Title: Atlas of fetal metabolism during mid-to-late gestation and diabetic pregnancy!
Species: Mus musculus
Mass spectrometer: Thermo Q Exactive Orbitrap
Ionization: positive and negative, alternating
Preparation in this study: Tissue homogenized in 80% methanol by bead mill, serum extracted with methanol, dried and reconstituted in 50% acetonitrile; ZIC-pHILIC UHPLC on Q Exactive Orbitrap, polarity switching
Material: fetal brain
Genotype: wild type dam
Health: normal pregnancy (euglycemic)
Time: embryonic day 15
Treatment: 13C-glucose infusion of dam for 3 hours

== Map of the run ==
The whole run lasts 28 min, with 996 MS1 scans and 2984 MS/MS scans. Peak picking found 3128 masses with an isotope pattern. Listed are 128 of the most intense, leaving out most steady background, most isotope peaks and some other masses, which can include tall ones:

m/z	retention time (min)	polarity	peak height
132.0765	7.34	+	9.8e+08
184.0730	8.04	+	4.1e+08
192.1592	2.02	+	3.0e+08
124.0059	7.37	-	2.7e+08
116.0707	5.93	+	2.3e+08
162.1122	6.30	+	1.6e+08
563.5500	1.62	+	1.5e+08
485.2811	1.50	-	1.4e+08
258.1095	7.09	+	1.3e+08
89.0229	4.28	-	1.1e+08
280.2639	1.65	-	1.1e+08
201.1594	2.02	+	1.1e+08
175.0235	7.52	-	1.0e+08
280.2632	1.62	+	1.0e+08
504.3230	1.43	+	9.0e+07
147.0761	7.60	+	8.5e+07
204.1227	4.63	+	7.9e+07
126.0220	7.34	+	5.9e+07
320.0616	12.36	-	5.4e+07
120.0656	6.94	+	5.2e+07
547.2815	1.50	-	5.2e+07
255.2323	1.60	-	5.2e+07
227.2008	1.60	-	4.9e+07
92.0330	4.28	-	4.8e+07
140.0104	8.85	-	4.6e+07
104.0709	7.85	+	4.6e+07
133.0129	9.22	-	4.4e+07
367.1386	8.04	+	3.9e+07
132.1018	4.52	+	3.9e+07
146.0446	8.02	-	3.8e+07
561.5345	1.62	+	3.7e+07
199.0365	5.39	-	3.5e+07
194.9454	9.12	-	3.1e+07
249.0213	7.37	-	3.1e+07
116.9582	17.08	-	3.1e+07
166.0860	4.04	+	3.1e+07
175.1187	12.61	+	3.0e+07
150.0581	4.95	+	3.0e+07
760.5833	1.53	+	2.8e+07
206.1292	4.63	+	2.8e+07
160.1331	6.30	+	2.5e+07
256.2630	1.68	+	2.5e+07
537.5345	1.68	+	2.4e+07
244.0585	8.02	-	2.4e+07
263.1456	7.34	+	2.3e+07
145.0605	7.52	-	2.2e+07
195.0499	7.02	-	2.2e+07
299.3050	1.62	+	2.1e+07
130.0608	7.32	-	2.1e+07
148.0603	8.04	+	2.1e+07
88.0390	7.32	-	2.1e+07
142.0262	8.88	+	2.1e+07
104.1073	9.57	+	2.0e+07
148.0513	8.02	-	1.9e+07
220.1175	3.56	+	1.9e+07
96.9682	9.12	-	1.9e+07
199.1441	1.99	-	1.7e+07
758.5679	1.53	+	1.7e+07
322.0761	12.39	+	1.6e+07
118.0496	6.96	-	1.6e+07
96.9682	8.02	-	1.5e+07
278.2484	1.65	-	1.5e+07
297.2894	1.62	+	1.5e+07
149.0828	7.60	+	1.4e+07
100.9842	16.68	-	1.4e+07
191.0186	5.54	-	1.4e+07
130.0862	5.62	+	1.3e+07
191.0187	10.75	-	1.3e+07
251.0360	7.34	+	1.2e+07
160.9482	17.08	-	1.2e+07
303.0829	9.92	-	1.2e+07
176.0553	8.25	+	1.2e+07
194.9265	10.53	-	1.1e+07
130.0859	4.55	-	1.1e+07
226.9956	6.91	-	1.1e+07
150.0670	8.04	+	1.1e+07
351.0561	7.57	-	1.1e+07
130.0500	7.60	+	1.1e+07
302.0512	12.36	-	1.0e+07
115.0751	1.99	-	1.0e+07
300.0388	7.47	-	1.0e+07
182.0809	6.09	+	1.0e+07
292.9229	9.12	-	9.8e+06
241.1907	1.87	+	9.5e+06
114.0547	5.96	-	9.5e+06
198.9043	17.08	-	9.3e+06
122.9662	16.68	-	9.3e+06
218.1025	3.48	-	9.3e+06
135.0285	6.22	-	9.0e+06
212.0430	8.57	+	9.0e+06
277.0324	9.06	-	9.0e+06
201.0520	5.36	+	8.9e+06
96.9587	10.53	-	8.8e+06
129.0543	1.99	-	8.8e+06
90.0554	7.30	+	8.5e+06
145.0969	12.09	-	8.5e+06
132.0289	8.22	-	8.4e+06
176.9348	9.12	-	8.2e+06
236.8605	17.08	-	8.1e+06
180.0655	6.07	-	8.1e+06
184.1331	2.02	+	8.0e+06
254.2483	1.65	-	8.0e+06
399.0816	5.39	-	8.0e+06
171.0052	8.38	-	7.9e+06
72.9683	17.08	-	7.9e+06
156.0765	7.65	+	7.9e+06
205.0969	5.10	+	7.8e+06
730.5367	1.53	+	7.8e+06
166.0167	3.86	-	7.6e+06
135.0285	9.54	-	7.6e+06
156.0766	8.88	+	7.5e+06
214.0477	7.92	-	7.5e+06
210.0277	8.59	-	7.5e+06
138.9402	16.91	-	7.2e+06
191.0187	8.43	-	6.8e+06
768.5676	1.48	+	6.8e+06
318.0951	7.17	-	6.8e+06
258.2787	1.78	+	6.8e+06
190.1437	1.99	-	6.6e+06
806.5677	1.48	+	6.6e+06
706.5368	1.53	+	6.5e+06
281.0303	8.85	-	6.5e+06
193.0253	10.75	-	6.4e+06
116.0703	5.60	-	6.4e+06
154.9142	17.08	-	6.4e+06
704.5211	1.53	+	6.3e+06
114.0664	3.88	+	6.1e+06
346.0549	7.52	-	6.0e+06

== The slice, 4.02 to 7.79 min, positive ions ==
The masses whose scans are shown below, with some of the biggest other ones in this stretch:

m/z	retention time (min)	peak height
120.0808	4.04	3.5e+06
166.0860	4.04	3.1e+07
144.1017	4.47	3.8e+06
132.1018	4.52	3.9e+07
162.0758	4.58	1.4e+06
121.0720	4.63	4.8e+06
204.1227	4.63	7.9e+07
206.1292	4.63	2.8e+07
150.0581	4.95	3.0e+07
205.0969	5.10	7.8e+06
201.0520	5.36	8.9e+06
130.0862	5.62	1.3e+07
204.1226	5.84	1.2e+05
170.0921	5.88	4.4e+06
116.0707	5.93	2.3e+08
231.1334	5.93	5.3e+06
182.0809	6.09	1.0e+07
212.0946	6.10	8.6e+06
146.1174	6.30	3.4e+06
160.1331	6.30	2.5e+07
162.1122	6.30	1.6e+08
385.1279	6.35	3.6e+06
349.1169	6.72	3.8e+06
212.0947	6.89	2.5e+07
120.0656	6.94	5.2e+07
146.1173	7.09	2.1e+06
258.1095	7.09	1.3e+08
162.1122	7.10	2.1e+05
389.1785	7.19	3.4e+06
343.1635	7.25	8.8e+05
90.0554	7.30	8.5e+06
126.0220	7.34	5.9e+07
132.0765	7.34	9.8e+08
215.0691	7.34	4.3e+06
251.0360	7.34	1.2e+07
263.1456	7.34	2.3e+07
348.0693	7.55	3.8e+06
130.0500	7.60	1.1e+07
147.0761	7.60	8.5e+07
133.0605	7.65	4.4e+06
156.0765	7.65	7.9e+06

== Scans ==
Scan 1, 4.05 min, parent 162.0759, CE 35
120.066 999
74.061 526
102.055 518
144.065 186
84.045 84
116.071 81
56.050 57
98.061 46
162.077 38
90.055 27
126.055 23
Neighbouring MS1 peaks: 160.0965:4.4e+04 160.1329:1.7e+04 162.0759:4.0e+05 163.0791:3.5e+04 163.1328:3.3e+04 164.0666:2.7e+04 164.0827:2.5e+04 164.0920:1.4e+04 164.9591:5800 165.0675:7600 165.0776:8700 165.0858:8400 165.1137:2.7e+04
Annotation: Ion C6H12NO4+, likely [M+H]+ of C6H11NO4; structure open.
Possible structures for C6H11NO4 [M+H]+ (probability): N-acetyl-threonine, CC(=O)NC(C(=O)O)C(C)O (0.35); none of these (0.65)
Peak assignments: 56.050 C3H6N+; 74.061 C3H8NO+ (C3H4O3 lost); 84.045 C4H6NO+ (C2H6O3 lost); 98.061 C5H8NO+ (CH2O2 + H2O lost); 102.055 C4H8NO2+ (C2H4O2 lost); 116.071 C5H10NO2+ (CH2O2 lost); 120.066 C4H10NO3+ (C2H2O lost); 144.065 C6H10NO3+ (H2O lost); 162.077 precursor

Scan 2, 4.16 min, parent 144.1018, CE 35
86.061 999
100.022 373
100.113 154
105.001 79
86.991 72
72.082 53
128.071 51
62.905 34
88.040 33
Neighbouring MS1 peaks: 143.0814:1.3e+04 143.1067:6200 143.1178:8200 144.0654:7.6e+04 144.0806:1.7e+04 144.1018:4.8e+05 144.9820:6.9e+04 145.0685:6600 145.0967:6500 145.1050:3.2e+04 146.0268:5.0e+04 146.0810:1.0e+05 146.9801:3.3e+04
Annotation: The ion is C7H14NO2+.
Peak assignments: 72.082 C4H10N+ (C3H4O2 lost); 86.061 C4H8NO+ (C3H6O lost); 100.113 C6H14N+ (CO2 lost); 128.071 C6H10NO2+ (CH4 lost)

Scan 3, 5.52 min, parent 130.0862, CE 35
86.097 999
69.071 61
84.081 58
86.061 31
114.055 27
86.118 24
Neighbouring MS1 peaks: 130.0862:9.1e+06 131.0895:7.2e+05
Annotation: The ion is C6H12NO2+.
Peak assignments: 69.071 C5H9+ (CH3NO2 lost); 84.081 C5H10N+ (CH2O2 lost); 86.097 C5H12N+ (CO2 lost)

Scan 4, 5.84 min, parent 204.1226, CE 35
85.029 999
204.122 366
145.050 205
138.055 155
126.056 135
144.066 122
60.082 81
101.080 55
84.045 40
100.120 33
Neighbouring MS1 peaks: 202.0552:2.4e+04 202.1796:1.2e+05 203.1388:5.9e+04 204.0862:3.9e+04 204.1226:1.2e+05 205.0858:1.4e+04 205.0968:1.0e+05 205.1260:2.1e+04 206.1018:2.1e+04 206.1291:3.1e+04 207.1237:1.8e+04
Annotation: The ion is C9H18NO4+. Class: Fatty Acyls.
Peak assignments: 60.082 C3H10N+; 84.045 C4H6NO+; 85.029 C4H5O2+; 126.056 C6H8NO2+; 138.055 C7H8NO2+; 144.066 C6H10NO3+ (C3H8O lost); 145.050 C6H9O4+ (C3H9N lost); 204.122 precursor

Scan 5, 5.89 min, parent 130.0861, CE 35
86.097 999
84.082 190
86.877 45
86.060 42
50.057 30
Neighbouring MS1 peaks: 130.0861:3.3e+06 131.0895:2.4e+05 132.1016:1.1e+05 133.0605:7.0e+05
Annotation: The ion is C6H12NO2+.
Peak assignments: 84.082 C5H10N+ (CH2O2 lost); 86.060 C4H8NO+ (C2H4O lost); 86.097 C5H12N+ (CO2 lost)

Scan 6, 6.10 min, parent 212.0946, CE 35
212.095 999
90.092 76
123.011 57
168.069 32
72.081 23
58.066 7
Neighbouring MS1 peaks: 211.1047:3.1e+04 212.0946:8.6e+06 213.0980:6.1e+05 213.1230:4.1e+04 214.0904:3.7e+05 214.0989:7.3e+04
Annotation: The ion is C7H18NO4S+. Class: Organic sulfonic acids and derivatives.
Peak assignments: 58.066 C3H8N+; 72.081 C4H10N+; 90.092 C4H12NO+; 123.011 C3H7O3S+ (C4H11NO lost); 168.069 C5H14NO3S+ (C2H4O lost); 212.095 precursor

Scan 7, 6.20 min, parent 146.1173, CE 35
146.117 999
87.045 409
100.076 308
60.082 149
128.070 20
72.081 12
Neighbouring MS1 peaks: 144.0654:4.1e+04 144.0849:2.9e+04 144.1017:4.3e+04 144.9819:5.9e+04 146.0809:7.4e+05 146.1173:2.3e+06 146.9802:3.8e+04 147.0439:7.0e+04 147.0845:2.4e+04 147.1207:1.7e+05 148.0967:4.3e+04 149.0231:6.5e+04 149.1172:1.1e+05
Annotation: The ion is C7H16NO2+.
Peak assignments: 60.082 C3H10N+ (C4H6O2 lost); 87.045 C4H7O2+ (C3H9N lost); 100.076 C5H10NO+ (C2H6O lost); 146.117 precursor

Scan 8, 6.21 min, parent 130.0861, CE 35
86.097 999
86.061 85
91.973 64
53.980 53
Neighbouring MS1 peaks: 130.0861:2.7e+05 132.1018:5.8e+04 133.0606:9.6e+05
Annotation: The ion is C6H12NO2+.
Peak assignments: 86.061 C4H8NO+ (C2H4O lost); 86.097 C5H12N+ (CO2 lost)

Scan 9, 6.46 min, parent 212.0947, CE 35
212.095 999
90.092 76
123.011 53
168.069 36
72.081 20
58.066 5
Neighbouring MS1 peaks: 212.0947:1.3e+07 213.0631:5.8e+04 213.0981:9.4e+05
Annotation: The ion is C7H18NO4S+. Class: Organic sulfonic acids and derivatives.
Peak assignments: 58.066 C3H8N+; 72.081 C4H10N+; 90.092 C4H12NO+; 123.011 C3H7O3S+ (C4H11NO lost); 168.069 C5H14NO3S+ (C2H4O lost); 212.095 precursor

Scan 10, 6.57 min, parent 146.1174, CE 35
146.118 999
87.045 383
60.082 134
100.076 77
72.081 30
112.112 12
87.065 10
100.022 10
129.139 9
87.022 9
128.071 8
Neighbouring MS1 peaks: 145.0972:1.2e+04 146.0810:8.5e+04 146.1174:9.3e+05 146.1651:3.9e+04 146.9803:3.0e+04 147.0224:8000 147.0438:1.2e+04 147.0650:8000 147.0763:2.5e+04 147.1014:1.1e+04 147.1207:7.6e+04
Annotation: The ion is C7H16NO2+.
Peak assignments: 60.082 C3H10N+ (C4H6O2 lost); 72.081 C4H10N+ (C3H6O2 lost); 87.045 C4H7O2+ (C3H9N lost); 100.076 C5H10NO+ (C2H6O lost); 146.118 precursor

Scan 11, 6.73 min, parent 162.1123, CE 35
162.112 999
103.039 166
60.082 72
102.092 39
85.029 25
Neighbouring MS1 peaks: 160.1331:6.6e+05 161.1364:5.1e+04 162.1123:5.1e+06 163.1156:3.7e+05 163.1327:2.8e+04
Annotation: The ion is C7H16NO3+.
Peak assignments: 60.082 C3H10N+; 85.029 C4H5O2+; 102.092 C5H12NO+ (C2H4O2 lost); 103.039 C4H7O3+ (C3H9N lost); 162.112 precursor

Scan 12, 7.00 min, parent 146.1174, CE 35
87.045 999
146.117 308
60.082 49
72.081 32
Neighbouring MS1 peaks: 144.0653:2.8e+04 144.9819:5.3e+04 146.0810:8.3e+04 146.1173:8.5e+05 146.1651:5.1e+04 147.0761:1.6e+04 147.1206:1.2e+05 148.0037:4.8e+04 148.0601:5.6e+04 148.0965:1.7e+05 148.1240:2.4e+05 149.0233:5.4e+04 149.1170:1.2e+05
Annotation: The ion is C7H16NO2+. Class: Carboxylic acids and derivatives.
Peak assignments: 60.082 C3H10N+ (C4H6O2 lost); 87.045 C4H7O2+ (C3H9N lost); 146.117 precursor

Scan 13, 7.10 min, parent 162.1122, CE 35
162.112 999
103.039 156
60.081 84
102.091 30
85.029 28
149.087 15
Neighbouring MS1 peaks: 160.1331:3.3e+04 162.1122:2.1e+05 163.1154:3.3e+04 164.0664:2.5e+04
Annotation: The ion is C7H16NO3+.
Peak assignments: 60.081 C3H10N+; 85.029 C4H5O2+; 102.091 C5H12NO+ (C2H4O2 lost); 103.039 C4H7O3+ (C3H9N lost); 162.112 precursor

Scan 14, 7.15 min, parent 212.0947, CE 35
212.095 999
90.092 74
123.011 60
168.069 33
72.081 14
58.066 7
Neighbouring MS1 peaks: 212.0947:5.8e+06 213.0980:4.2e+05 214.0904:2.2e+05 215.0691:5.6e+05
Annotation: The ion is C7H18NO4S+. Class: Organic sulfonic acids and derivatives.
Peak assignments: 58.066 C3H8N+; 72.081 C4H10N+; 90.092 C4H12NO+; 123.011 C3H7O3S+ (C4H11NO lost); 168.069 C5H14NO3S+ (C2H4O lost); 212.095 precursor

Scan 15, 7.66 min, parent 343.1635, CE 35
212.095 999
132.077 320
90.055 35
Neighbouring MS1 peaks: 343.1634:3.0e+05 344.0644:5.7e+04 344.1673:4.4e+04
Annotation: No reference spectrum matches. No formula scored well.

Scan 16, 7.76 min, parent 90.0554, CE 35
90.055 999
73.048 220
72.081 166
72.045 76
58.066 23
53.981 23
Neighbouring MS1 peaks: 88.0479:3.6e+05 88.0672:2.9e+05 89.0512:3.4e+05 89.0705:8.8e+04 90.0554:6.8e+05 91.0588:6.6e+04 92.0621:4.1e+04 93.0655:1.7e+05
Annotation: The ion is C3H8NO2+.

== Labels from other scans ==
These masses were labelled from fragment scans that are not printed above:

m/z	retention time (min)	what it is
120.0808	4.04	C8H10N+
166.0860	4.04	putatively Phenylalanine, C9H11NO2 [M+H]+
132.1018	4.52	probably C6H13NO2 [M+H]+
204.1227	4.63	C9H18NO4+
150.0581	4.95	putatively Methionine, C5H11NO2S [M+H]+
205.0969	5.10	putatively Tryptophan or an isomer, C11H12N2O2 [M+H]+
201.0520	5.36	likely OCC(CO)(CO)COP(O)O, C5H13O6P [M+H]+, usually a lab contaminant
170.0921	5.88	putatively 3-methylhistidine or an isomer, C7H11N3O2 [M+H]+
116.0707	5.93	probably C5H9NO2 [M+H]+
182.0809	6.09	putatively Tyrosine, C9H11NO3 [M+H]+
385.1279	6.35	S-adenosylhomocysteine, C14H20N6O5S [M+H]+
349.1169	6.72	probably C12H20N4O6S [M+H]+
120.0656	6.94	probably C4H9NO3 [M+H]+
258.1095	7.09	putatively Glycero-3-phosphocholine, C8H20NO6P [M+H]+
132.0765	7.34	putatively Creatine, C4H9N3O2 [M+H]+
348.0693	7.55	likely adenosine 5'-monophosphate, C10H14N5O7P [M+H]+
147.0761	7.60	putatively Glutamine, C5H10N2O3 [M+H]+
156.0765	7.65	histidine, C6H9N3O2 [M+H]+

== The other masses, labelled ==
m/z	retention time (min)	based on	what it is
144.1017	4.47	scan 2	C7H14NO2+
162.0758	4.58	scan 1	probably C6H11NO4 [M+H]+
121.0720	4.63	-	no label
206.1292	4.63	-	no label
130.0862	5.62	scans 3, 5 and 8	C6H12NO2+
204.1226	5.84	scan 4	C9H18NO4+
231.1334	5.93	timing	probably [2M+H]+ of the molecule that gives 116.0707 (C5H9NO2)
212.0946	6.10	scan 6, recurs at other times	C7H18NO4S+ (perhaps background, or a peak's tail)
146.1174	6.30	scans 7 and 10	C7H16NO2+
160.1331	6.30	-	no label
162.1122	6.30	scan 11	C7H16NO3+
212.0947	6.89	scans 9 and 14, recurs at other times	C7H18NO4S+ (perhaps background, or a peak's tail)
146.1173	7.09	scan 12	C7H16NO2+
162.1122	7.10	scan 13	C7H16NO3+
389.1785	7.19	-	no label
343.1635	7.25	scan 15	no label
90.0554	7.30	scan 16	probably C3H8NO2+
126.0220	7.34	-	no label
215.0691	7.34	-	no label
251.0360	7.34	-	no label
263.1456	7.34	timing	probably [2M+H]+ of the molecule that gives 132.0765 (putatively Creatine)
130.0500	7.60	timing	probably [M+H-NH3]+ of the molecule that gives 147.0761 (putatively Glutamine)
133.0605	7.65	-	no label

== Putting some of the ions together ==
- At 5.93 min, 2 masses probably come from one molecule, C5H9NO2: 116.0707 [M+H]+ and 231.1334 [2M+H]+.
- At 7.34 min, 2 masses probably come from one molecule, putatively Creatine (C4H9N3O2): 132.0765 [M+H]+ and 263.1456 [2M+H]+.
- At 7.60 min, 2 masses probably come from one molecule, putatively Glutamine (C5H10N2O3): 147.0761 [M+H]+ and 130.0500 [M+H-NH3]+.